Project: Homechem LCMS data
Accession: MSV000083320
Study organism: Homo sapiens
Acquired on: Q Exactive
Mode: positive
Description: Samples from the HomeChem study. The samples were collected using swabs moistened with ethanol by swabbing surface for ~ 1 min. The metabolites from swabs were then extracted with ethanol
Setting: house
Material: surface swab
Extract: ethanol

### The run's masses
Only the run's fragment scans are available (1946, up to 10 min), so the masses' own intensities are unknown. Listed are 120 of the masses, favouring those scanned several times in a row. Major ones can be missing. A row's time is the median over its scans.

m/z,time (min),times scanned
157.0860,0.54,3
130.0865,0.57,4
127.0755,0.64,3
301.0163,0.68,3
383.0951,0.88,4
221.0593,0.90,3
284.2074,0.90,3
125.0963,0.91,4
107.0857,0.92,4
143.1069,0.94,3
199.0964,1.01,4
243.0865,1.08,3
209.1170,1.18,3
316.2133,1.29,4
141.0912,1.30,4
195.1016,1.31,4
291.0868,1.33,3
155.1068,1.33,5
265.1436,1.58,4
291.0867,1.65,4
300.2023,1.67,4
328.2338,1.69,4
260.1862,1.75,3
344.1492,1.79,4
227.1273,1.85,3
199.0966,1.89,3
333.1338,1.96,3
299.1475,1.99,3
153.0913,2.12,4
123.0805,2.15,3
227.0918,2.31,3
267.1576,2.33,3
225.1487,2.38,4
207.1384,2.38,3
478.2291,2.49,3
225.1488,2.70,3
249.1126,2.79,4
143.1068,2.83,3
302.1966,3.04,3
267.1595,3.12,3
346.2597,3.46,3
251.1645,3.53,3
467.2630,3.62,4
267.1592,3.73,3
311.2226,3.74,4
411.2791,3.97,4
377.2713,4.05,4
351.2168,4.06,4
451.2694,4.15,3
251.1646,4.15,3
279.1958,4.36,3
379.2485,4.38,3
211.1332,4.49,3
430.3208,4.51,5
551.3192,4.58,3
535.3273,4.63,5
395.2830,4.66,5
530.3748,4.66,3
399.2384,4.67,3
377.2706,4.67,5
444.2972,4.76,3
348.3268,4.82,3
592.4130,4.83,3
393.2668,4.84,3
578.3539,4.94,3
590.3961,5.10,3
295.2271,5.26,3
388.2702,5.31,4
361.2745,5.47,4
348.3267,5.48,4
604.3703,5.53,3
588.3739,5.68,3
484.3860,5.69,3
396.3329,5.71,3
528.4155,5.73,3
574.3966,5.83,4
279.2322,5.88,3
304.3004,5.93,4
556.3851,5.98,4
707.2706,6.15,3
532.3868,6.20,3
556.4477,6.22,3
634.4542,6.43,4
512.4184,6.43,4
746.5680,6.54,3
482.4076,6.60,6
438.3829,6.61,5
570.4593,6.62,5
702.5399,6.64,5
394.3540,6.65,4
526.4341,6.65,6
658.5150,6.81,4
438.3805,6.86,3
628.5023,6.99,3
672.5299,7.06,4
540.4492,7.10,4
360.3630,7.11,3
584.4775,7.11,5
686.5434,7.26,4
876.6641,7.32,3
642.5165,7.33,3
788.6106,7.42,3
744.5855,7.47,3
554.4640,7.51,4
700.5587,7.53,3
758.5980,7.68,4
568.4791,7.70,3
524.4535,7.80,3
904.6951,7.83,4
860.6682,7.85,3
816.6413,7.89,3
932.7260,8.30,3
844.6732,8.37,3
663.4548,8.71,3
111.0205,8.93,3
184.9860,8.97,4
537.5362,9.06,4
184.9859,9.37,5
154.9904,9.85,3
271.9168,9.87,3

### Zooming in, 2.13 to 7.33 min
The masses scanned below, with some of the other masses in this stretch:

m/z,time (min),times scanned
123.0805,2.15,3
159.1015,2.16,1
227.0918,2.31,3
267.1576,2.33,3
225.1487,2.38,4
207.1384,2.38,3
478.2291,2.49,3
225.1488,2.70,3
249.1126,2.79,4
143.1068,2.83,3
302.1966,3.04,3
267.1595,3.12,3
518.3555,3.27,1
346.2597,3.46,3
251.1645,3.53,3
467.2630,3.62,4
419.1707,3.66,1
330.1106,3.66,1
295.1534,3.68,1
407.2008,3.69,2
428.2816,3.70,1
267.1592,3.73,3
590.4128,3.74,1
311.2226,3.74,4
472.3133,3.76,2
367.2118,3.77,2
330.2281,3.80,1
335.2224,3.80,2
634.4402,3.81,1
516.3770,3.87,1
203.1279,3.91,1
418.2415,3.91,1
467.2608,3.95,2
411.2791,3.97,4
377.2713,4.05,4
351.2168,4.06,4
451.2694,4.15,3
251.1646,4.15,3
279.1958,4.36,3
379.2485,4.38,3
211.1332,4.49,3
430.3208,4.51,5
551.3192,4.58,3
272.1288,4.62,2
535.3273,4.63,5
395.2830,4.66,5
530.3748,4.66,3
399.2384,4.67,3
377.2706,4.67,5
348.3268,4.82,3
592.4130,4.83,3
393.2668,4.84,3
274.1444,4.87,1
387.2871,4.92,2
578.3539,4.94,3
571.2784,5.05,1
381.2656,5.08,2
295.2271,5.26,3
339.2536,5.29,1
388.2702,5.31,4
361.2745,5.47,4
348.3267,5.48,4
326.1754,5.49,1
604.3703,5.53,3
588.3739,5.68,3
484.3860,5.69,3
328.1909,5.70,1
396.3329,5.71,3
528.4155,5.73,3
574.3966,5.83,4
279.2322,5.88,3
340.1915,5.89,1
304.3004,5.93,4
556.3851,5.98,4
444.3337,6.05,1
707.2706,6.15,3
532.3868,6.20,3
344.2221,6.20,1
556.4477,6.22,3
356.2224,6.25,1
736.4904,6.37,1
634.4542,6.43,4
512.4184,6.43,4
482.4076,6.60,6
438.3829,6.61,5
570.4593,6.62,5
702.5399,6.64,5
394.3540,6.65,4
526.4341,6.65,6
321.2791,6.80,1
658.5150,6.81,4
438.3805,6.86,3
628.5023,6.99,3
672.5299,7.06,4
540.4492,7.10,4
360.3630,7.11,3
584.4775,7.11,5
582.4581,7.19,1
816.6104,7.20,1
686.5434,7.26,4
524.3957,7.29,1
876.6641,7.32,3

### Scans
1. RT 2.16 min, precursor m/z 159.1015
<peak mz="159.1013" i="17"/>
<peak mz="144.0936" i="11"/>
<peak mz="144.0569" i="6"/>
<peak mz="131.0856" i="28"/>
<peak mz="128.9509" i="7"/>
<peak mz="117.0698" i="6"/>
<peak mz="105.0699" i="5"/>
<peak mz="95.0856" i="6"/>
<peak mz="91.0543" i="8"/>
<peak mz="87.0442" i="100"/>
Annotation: C8H15O3+; most likely C8H14O3 as [M+H]+. No structure assigned. (p = 0.80).
Assigned peaks: 159.1013: C8H15O3+ (precursor); 105.0699: C8H9+; 95.0856: C7H11+; 91.0543: C7H7+; 87.0442: C4H7O2+

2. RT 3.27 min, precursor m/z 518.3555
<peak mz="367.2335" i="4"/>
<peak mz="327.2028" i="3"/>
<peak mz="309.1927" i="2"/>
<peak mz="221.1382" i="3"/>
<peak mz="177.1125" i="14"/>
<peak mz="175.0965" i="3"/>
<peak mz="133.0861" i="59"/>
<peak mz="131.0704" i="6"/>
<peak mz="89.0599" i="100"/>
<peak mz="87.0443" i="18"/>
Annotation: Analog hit: undecaethylene glycol | OCCOCCOCCOCCOCCOCCOCCOCCOCCOCCOCCO | [M+NH4]+ | delta -1.9793 | +CH2 -O. 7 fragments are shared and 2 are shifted. Likely C23H48O11, observed as [M+NH4]+. Treat the relationship as a lead only.
Assigned peaks: 221.1382: C10H21O5+; 177.1125: C8H17O4+; 175.0965: C8H15O4+; 133.0861: C6H13O3+; 131.0704: C6H11O3+; 89.0599: C4H9O2+; 87.0443: C4H7O2+

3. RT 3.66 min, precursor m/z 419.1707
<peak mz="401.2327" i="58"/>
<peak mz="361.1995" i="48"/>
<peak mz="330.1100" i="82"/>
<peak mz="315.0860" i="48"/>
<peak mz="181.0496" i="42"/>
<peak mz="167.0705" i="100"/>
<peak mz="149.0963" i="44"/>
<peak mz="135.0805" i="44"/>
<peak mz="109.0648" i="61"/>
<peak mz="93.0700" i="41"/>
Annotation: [M+H]+ of C22H26O8; best candidate, uncertain: syringaresinol, COc1cc(C2OCC3C(c4cc(OC)c(O)c(OC)c4)OCC23)cc(OC)c1O. This scan alone may not settle the call. (p = 0.54).
Assigned peaks: 330.1100: C18H18O6+•; 315.0860: C17H15O6+; 181.0496: C9H9O4+; 167.0705: C9H11O3+; 149.0963: C10H13O+; 135.0805: C9H11O+; 109.0648: C7H9O+; 93.0700: C7H9+
Structure candidates for C22H26O8 [M+H]+, most likely first: syringaresinol, COc1cc(C2OCC3C(c4cc(OC)c(O)c(OC)c4)OCC23)cc(OC)c1O, p=0.54; not listed, p=0.46

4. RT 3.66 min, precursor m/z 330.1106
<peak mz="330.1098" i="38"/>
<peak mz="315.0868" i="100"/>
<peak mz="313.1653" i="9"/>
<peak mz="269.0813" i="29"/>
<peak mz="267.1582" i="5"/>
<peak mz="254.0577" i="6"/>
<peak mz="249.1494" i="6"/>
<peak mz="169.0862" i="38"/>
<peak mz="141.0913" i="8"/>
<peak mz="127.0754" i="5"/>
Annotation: Reads as metal adduct ion. (p = 0.59)

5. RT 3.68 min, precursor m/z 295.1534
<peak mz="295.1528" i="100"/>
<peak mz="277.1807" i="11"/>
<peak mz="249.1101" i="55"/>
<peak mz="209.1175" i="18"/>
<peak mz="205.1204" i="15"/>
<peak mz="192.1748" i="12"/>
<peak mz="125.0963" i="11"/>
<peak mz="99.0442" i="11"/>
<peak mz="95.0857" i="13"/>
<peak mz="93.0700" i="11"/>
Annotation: Low-mass fragments fit 125.0963 C8H13O+, 99.0442 C5H7O2+, 95.0857 C7H11+, 93.0700 C7H9+.

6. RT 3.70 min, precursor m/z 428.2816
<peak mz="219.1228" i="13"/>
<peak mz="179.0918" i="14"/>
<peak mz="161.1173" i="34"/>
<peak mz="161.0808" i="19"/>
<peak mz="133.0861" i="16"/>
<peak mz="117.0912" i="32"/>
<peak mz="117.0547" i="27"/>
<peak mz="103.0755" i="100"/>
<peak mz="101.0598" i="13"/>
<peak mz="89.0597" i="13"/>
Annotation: Low-mass fragments fit 161.1173 C8H17O3+, 133.0861 C6H13O3+, 117.0912 C6H13O2+, 117.0547 C5H9O3+, 103.0755 C5H11O2+, 101.0598 C5H9O2+, 89.0597 C4H9O2+.

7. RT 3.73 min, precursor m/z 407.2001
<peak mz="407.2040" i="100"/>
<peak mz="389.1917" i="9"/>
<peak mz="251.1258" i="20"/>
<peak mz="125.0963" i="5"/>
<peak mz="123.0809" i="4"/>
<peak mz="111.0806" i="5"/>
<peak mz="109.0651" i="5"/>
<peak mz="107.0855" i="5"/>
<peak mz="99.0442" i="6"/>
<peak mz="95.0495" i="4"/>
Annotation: Low-mass fragments fit 125.0963 C8H13O+, 123.0809 C8H11O+, 111.0806 C7H11O+, 109.0651 C7H9O+, 107.0855 C8H11+, 99.0442 C5H7O2+, 95.0495 C6H7O+.

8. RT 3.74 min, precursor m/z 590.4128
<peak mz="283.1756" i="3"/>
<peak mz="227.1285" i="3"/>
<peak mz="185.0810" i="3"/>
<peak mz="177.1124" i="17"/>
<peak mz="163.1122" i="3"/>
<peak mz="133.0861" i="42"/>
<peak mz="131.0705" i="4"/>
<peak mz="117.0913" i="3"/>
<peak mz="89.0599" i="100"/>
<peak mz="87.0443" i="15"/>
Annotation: C27H60NO12+; most likely C27H56O12 as [M+NH4]+. No structure assigned. (p = 0.77). Class: Organooxygen compounds.
Assigned peaks: 177.1124: C8H17O4+; 133.0861: C6H13O3+; 131.0705: C6H11O3+; 89.0599: C4H9O2+; 87.0443: C4H7O2+
Structure candidates for C27H56O12 [M+NH4]+, most likely first: CC(CO)OCC(C)OCC(C)OCC(C)OCC(C)OCCOCCOCCOCCOCCOCCO (in silico), p=0.13; CCC(C)COCCOCCOCCOCCOCCOCCOCCOCCOCCOCCOCCO, p=0.07; CCCCCOCCOCCOCCOCCOCCOCCOCCOCCOCCOCCOCCO, p=0.03; not listed, p=0.77

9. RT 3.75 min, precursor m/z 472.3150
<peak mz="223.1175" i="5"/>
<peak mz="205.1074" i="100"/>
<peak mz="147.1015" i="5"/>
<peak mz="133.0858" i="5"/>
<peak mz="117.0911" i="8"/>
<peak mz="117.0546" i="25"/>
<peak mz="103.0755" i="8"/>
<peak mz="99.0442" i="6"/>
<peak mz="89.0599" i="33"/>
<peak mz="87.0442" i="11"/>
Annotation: Low-mass fragments fit 133.0858 C6H13O3+, 117.0911 C6H13O2+, 117.0546 C5H9O3+, 103.0755 C5H11O2+, 99.0442 C5H7O2+, 89.0599 C4H9O2+, 87.0442 C4H7O2+.

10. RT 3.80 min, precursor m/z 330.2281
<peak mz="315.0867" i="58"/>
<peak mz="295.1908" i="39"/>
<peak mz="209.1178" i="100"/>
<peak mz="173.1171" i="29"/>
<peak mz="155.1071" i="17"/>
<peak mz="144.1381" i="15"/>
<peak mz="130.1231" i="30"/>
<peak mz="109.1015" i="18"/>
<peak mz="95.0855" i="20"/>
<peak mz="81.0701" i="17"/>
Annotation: Tentative composition C17H32NO5+. (p = 0.79).
Assigned peaks: 295.1908: C17H27O4+; 173.1171: C9H17O3+; 155.1071: C9H15O2+; 109.1015: C8H13+; 95.0855: C7H11+; 81.0701: C6H9+

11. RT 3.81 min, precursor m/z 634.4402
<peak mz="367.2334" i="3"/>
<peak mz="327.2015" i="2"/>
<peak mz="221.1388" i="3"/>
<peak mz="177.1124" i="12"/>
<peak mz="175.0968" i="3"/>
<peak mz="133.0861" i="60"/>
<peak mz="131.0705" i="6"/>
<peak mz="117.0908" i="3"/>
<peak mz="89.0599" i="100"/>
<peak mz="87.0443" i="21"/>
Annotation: Tentative composition C29H64NO13+. (p = 0.66).
Assigned peaks: 177.1124: C8H17O4+; 133.0861: C6H13O3+; 131.0705: C6H11O3+; 89.0599: C4H9O2+; 87.0443: C4H7O2+
Structure candidates for C29H60O13 [M+NH4]+, most likely first: CC(CO)OCC(C)OCC(C)OCC(C)OCC(C)OCCOCCOCCOCCOCCOCCOCCO (in silico), p=0.13; CCC(C)COCCOCCOCCOCCOCCOCCOCCOCCOCCOCCOCCOCCO, p=0.04; not listed, p=0.83

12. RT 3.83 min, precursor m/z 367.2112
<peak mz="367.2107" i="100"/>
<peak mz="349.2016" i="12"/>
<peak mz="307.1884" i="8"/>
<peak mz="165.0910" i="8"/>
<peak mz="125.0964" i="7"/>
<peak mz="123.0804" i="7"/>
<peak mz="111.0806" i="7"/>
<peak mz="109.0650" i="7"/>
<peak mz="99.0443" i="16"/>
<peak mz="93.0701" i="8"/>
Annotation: Tentative composition C20H31O6+. (p = 0.67).
Assigned peaks: 367.2107: C20H31O6+ (precursor); 349.2016: C20H29O5+; 165.0910: C10H13O2+; 125.0964: C8H13O+; 123.0804: C8H11O+; 111.0806: C7H11O+; 109.0650: C7H9O+; 99.0443: C5H7O2+; 93.0701: C7H9+

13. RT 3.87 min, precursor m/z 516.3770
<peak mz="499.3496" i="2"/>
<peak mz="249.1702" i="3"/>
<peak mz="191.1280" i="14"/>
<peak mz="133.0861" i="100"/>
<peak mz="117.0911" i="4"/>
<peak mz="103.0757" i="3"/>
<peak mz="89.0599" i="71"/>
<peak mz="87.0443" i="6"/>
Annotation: Tentative composition C24H54NO10+. (p = 0.75). Class: Organooxygen compounds.
Assigned peaks: 191.1280: C9H19O4+; 133.0861: C6H13O3+; 89.0599: C4H9O2+; 87.0443: C4H7O2+
Structure candidates for C24H50O10 [M+NH4]+, most likely first: CC(CO)OCC(C)OCC(C)OCC(C)OCC(C)OCC(C)OCCOCCOCCO (in silico), p=0.15; not listed, p=0.85

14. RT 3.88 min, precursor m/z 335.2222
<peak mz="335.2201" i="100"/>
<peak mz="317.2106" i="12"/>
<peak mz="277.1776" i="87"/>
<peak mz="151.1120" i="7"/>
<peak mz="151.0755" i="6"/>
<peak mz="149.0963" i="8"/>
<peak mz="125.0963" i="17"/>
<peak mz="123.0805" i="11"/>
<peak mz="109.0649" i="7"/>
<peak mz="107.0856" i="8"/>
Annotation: Precursor loses H2O to 317.2106. Low-mass fragments fit 151.1120 C10H15O+, 149.0963 C10H13O+, 125.0963 C8H13O+, 123.0805 C8H11O+, 109.0649 C7H9O+, 107.0856 C8H11+.

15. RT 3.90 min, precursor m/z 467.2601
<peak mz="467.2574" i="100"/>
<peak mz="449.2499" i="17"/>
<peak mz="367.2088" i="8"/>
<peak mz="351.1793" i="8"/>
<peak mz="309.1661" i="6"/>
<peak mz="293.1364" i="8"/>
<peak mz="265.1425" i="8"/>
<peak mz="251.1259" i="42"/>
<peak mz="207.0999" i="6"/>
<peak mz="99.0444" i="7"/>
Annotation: Precursor loses H2O to 449.2499. Low-mass fragments fit 99.0444 C5H7O2+.

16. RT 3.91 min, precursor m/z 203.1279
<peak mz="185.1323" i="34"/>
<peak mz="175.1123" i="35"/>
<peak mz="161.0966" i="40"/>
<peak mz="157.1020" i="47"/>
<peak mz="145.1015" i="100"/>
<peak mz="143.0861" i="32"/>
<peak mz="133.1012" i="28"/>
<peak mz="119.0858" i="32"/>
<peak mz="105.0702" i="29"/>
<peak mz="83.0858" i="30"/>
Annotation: Tentative composition C10H19O4+. This scan alone may not settle the call.

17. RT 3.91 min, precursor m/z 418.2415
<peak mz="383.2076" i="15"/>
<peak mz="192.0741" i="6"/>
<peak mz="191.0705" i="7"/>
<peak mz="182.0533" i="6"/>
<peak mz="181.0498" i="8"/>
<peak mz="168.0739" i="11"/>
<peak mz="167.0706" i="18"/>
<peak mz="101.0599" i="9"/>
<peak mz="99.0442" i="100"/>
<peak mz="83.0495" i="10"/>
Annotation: Low-mass fragments fit 101.0599 C5H9O2+, 99.0442 C5H7O2+, 83.0495 C5H7O+. Tentative formulas, best first: C18H37NNaO8+, score 0.12.

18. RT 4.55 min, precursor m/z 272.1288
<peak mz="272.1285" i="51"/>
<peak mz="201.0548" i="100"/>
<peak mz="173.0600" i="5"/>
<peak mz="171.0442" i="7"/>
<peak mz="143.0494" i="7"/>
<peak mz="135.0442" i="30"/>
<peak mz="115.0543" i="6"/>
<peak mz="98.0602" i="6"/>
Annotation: Putatively Piperyline (C16H17NO3, [M+H]+): O=C(C=CC=Cc1ccc2c(c1)OCO2)N1CCCC1. Belongs to Benzodioxoles.
Assigned peaks: 272.1285: C16H18NO3+ (precursor); 201.0548: C12H9O3+; 173.0600: C11H9O2+; 171.0442: C11H7O2+; 143.0494: C10H7O+; 135.0442: C8H7O2+; 115.0543: C9H7+; 98.0602: C5H8NO+

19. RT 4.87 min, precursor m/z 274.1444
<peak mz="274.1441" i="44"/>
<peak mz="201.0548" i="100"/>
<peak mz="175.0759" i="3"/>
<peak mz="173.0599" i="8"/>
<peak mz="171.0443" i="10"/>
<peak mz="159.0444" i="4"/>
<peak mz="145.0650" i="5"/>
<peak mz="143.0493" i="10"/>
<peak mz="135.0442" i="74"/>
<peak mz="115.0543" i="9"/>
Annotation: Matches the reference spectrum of Piperlonguminine. Formula C16H19NO3, ion [M+H]+, structure CC(C)CNC(=O)C=CC=Cc1ccc2c(c1)OCO2. Belongs to Organoheterocyclic compounds / Benzodioxoles.
Assigned peaks: 274.1441: C16H20NO3+ (precursor); 201.0548: C12H9O3+; 175.0759: C11H11O2+; 173.0599: C11H9O2+; 171.0443: C11H7O2+; 159.0444: C10H7O2+; 145.0650: C10H9O+; 143.0493: C10H7O+; 135.0442: C8H7O2+; 115.0543: C9H7+

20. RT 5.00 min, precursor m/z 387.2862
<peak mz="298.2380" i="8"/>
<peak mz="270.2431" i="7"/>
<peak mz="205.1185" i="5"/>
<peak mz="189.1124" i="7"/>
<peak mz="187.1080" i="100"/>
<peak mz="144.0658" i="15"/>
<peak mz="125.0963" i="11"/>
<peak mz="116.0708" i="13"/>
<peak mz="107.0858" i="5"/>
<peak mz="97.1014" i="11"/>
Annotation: Level 4: C20H38N2O5 | [M+H]+.
Assigned peaks: 298.2380: C17H32NO3+; 270.2431: C16H32NO2+; 205.1185: C8H17N2O4+; 187.1080: C8H15N2O3+; 144.0658: C6H10NO3+; 125.0963: C8H13O+; 116.0708: C5H10NO2+; 107.0858: C8H11+; 97.1014: C7H13+

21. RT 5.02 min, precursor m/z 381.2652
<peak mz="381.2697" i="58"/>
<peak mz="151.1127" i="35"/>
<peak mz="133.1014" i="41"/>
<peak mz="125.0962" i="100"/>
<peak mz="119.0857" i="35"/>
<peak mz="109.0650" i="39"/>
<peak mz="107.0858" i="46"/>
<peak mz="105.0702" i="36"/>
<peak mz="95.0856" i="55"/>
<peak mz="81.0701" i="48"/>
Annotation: Tentative composition C22H37O5+. (p = 0.64).
Assigned peaks: 151.1127: C10H15O+; 133.1014: C10H13+; 125.0962: C8H13O+; 119.0857: C9H11+; 109.0650: C7H9O+; 107.0858: C8H11+; 105.0702: C8H9+; 95.0856: C7H11+; 81.0701: C6H9+

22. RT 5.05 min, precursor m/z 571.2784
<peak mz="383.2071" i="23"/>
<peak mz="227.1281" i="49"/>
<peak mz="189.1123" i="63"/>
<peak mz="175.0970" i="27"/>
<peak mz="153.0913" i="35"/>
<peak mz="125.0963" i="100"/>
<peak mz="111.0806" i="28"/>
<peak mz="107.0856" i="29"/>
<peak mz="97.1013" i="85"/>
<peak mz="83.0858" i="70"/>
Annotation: Low-mass fragments fit 153.0913 C9H13O2+, 125.0963 C8H13O+, 111.0806 C7H11O+, 107.0856 C8H11+, 97.1013 C7H13+, 83.0858 C6H11+.

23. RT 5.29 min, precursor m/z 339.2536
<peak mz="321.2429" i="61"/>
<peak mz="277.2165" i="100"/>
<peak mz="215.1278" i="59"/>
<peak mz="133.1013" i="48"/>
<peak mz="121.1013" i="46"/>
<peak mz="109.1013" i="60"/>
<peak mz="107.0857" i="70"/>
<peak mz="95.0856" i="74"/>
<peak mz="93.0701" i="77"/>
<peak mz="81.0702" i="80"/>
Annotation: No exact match. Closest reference: FA 18:1;O2 ([M+H-H2O]+ 297.2424), shifted by +42.0106 (+C2H2O). (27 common, 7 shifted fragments) That gives C20H35O4+. The scaffold is a hypothesis.
Assigned peaks: 321.2429: C20H33O3+; 133.1013: C10H13+; 121.1013: C9H13+; 109.1013: C8H13+; 107.0857: C8H11+; 95.0856: C7H11+; 93.0701: C7H9+; 81.0702: C6H9+

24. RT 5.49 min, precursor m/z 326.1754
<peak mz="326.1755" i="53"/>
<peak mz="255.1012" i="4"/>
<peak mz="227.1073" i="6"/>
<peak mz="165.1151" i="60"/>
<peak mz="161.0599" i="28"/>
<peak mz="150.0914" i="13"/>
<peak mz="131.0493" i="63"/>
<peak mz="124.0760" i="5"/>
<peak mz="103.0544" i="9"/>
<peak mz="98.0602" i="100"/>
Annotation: Ion formula C20H24NO3+; adduct and structure open. (p = 1.00). Class: Benzodioxoles.
Assigned peaks: 326.1755: C20H24NO3+ (precursor); 255.1012: C16H15O3+; 227.1073: C15H15O2+; 165.1151: C10H15NO+•; 161.0599: C10H9O2+; 150.0914: C9H12NO+; 131.0493: C9H7O+; 124.0760: C7H10NO+; 103.0544: C8H7+; 98.0602: C5H8NO+

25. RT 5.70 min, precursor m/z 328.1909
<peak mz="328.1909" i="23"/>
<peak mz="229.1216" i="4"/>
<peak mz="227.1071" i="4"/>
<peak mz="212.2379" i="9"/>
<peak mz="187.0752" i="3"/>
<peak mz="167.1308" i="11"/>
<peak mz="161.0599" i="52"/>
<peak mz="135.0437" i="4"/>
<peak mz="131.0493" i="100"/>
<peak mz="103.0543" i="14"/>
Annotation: Ion formula C20H26NO3+; adduct and structure open. (p = 1.00). Class: Benzodioxoles.
Assigned peaks: 328.1909: C20H26NO3+ (precursor); 227.1071: C15H15O2+; 161.0599: C10H9O2+; 135.0437: C8H7O2+; 131.0493: C9H7O+; 103.0543: C8H7+

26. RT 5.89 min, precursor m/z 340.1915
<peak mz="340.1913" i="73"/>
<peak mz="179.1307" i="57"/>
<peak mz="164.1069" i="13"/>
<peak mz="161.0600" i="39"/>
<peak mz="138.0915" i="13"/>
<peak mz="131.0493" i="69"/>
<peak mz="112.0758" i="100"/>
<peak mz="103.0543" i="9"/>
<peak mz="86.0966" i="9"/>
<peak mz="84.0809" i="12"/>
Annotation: Ion formula C21H26NO3+; adduct and structure open. (p = 0.99). Class: Benzodioxoles.
Assigned peaks: 340.1913: C21H26NO3+ (precursor); 179.1307: C11H17NO+•; 164.1069: C10H14NO+; 161.0600: C10H9O2+; 138.0915: C8H12NO+; 131.0493: C9H7O+; 112.0758: C6H10NO+; 103.0543: C8H7+; 86.0966: C5H12N+; 84.0809: C5H10N+

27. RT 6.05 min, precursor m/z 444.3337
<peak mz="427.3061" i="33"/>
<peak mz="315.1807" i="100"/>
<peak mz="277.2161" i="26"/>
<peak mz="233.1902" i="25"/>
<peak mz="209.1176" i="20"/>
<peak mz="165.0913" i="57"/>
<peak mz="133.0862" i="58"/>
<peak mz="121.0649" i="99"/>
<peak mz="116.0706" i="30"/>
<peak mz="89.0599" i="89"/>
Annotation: Ion formula C24H46NO6+; adduct and structure open. (p = 1.00). Class: Benzene and substituted derivatives.
Assigned peaks: 427.3061: C24H43O6+; 315.1807: C16H27O6+; 233.1902: C16H25O+; 209.1176: C12H17O3+; 165.0913: C10H13O2+; 121.0649: C8H9O+

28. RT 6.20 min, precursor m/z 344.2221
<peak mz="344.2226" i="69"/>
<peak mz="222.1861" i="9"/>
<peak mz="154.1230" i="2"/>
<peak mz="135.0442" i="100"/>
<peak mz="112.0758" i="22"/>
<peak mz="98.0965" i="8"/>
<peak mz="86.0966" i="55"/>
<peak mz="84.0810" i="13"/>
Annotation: [M+H]+, C21H29NO3, O=C(CCCCCCC=Cc1ccc2c(c1)OCO2)N1CCCCC1, Piperolein B [level 2]. (Benzodioxoles).
Assigned peaks: 344.2226: C21H30NO3+ (precursor); 222.1861: C14H24NO+; 154.1230: C9H16NO+; 135.0442: C8H7O2+; 112.0758: C6H10NO+; 98.0965: C6H12N+; 86.0966: C5H12N+; 84.0810: C5H10N+ tetrahydropyridinium (piperidine type)

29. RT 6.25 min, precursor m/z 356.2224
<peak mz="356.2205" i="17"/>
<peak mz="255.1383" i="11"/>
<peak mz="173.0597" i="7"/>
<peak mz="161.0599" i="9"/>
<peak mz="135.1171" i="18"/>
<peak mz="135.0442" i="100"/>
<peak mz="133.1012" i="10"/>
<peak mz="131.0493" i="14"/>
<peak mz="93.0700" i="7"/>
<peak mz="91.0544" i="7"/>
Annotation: Ion formula C22H30NO3+; adduct and structure open. (p = 1.00). Class: Benzodioxoles.
Assigned peaks: 356.2205: C22H30NO3+ (precursor); 255.1383: C17H19O2+; 173.0597: C11H9O2+; 161.0599: C10H9O2+; 135.1171: C10H15+; 135.0442: C8H7O2+; 133.1012: C10H13+; 131.0493: C9H7O+; 93.0700: C7H9+; 91.0544: C7H7+

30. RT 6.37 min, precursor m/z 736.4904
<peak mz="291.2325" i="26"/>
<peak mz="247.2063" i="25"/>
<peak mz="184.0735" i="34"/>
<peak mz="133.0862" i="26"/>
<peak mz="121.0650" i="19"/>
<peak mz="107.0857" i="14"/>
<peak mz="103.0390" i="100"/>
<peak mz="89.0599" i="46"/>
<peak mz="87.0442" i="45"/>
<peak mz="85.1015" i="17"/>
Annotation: Low-mass fragments fit 133.0862 C6H13O3+, 121.0650 C8H9O+, 107.0857 C8H11+, 103.0390 C4H7O3+, 89.0599 C4H9O2+, 87.0442 C4H7O2+, 85.1015 C6H13+.

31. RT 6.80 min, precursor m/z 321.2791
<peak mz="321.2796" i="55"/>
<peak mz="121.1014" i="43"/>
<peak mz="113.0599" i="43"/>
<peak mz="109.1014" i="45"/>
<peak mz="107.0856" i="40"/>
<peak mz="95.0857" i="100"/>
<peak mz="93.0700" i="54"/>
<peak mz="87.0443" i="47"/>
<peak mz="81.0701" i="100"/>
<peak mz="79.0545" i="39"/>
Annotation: Ion formula C21H37O2+; adduct and structure open. (p = 1.00).
Assigned peaks: 321.2796: C21H37O2+ (precursor); 121.1014: C9H13+; 113.0599: C6H9O2+; 109.1014: C8H13+; 107.0856: C8H11+; 95.0857: C7H11+; 93.0700: C7H9+; 87.0443: C4H7O2+; 81.0701: C6H9+; 79.0545: C6H7+

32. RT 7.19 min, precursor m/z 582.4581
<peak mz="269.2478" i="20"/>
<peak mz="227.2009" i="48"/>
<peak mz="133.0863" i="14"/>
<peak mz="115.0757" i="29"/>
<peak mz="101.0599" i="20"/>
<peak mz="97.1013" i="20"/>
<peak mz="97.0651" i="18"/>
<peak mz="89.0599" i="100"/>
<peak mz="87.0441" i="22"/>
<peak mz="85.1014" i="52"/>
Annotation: C30H64NO9+; most likely C30H60O9 as [M+NH4]+. No structure assigned. (p = 0.85).
Assigned peaks: 269.2478: C17H33O2+; 227.2009: C14H27O2+; 133.0863: C6H13O3+; 115.0757: C6H11O2+; 101.0599: C5H9O2+; 97.1013: C7H13+; 97.0651: C6H9O+; 89.0599: C4H9O2+; 87.0441: C4H7O2+; 85.1014: C6H13+
Structure candidates, most likely first: C=COCCOCCOCCOCCOCCOCCOCCOCCOCCCCCCCCCCCC as [M+NH4]+, p=0.08; CCCCCCCCCCCCOCCOCCOCCOCCOCCOCCOCCOCCOCCN as [M+H]+, p=0.08; CCCCCCCCCCCCOCCOCCOCCOCCOCCOCCOCC1COC(C)(C)O1 as [M+NH4]+ (in silico), p=0.03; not listed, p=0.81

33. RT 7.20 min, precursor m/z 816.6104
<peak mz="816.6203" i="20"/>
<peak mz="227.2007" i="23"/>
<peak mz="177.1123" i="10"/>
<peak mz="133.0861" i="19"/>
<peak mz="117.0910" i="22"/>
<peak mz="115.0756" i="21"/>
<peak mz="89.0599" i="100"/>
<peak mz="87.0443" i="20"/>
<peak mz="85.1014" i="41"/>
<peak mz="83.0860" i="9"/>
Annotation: Low-mass fragments fit 133.0861 C6H13O3+, 117.0910 C6H13O2+, 115.0756 C6H11O2+, 89.0599 C4H9O2+, 87.0443 C4H7O2+, 85.1014 C6H13+, 83.0860 C6H11+.

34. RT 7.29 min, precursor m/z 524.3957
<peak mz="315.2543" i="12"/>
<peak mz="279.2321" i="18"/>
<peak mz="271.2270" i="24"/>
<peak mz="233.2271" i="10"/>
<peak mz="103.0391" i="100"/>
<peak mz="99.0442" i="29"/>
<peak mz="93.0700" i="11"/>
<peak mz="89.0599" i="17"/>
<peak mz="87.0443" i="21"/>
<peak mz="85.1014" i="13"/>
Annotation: Tentative composition C30H54NO6+. (p = 0.83).
Assigned peaks: 315.2543: C18H35O4+; 279.2321: C18H31O2+; 271.2270: C16H31O3+; 233.2271: C17H29+; 103.0391: C4H7O3+; 99.0442: C5H7O2+; 93.0700: C7H9+; 87.0443: C4H7O2+; 85.1014: C6H13+

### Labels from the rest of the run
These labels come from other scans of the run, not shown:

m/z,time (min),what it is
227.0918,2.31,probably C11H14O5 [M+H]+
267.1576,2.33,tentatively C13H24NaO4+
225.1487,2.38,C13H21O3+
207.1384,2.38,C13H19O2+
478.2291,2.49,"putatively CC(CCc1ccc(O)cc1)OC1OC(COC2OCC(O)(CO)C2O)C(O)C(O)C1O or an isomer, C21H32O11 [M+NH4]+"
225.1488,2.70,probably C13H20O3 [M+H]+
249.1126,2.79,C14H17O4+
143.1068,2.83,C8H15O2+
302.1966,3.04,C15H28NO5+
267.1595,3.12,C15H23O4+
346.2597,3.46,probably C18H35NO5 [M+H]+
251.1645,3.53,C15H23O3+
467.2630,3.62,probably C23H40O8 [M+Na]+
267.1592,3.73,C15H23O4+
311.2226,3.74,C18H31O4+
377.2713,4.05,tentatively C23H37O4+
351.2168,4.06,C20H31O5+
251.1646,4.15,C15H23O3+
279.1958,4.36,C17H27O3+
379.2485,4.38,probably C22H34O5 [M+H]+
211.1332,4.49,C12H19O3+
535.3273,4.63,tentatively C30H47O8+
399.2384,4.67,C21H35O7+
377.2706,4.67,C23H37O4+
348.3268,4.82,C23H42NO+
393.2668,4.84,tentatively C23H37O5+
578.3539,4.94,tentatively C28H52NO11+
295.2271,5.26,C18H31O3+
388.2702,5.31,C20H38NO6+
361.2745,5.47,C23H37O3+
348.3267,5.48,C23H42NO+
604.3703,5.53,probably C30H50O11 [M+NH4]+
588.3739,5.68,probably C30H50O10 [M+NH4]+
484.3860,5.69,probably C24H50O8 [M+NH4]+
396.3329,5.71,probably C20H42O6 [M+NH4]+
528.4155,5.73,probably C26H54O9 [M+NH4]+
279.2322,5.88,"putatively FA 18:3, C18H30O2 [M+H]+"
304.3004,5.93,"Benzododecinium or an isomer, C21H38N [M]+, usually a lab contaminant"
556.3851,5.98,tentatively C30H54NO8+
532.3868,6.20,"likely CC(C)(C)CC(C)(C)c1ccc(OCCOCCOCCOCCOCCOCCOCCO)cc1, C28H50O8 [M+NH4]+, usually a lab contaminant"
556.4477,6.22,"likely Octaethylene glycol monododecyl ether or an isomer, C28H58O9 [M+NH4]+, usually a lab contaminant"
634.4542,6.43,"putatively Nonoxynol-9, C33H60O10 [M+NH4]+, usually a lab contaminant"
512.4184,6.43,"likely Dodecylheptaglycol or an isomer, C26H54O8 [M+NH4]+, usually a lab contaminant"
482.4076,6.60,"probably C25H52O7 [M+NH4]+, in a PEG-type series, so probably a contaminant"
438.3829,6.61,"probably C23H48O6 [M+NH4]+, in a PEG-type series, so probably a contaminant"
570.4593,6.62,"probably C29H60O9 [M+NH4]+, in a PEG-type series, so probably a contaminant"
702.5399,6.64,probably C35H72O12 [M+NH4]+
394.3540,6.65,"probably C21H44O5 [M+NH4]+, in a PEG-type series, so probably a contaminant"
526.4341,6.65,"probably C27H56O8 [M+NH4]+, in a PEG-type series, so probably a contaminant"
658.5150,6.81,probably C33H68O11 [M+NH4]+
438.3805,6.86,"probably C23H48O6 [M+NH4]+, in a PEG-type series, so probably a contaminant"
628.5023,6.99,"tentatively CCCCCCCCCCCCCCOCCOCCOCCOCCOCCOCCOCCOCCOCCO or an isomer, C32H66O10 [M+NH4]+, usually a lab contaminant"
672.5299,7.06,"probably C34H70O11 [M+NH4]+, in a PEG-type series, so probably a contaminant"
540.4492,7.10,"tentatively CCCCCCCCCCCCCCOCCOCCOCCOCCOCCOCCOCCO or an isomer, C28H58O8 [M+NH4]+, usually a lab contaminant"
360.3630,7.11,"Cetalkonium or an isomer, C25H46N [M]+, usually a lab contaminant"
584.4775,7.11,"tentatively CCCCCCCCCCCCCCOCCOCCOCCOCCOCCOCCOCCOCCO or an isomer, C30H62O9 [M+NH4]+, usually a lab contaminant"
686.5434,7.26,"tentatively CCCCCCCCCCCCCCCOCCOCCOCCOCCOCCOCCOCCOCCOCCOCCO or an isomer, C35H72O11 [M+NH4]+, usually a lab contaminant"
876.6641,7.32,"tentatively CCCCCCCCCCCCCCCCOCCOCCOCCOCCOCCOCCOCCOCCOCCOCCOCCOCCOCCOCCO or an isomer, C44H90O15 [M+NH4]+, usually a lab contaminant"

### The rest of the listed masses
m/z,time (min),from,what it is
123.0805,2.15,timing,probably [M+H-2H2O]+ of the molecule that gives 159.1015 (C8H14O3)
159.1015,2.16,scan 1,probably C8H14O3 [M+H]+
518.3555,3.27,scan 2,"probably C23H48O11 [M+NH4]+, in a PEG-type series, so probably a contaminant"
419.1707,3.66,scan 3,"tentatively syringaresinol, C22H26O8 [M+H]+"
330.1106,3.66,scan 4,probably a metal adduct ion
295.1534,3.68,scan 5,unknown
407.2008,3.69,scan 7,unknown
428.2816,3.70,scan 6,unknown
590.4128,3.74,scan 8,"probably C27H56O12 [M+NH4]+, in a PEG-type series, so probably a contaminant"
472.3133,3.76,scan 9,unknown
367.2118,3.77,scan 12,tentatively C20H31O6+
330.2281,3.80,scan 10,tentatively C17H32NO5+
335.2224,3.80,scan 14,unknown
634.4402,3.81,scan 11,"tentatively C29H64NO13+, in a PEG-type series, so probably a contaminant"
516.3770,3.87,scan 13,tentatively C24H54NO10+
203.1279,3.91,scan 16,tentatively C10H19O4+
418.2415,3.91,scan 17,unknown
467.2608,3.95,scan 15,unknown
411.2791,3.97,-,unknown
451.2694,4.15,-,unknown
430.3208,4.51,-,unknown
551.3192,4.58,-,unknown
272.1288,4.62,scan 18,"putatively Piperyline, C16H17NO3 [M+H]+"
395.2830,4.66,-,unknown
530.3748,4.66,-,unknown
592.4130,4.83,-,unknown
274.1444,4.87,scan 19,"putatively Piperlonguminine, C16H19NO3 [M+H]+"
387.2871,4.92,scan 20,probably C20H38N2O5 [M+H]+
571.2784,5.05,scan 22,unknown
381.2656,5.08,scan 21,tentatively C22H37O5+
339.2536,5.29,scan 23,C20H35O4+
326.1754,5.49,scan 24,C20H24NO3+
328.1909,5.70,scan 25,C20H26NO3+
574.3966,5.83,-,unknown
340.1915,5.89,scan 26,C21H26NO3+
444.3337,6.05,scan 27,C24H46NO6+
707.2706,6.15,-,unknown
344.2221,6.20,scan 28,"putatively Piperolein B, C21H29NO3 [M+H]+"
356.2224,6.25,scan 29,C22H30NO3+
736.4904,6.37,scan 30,unknown
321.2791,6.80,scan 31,C21H37O2+
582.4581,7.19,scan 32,probably C30H60O9 [M+NH4]+
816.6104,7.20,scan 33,unknown
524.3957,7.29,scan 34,tentatively C30H54NO6+

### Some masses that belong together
- At 2.16 min, 2 masses probably come from one molecule, C8H14O3: 159.1015 [M+H]+ and 123.0805 [M+H-2H2O]+.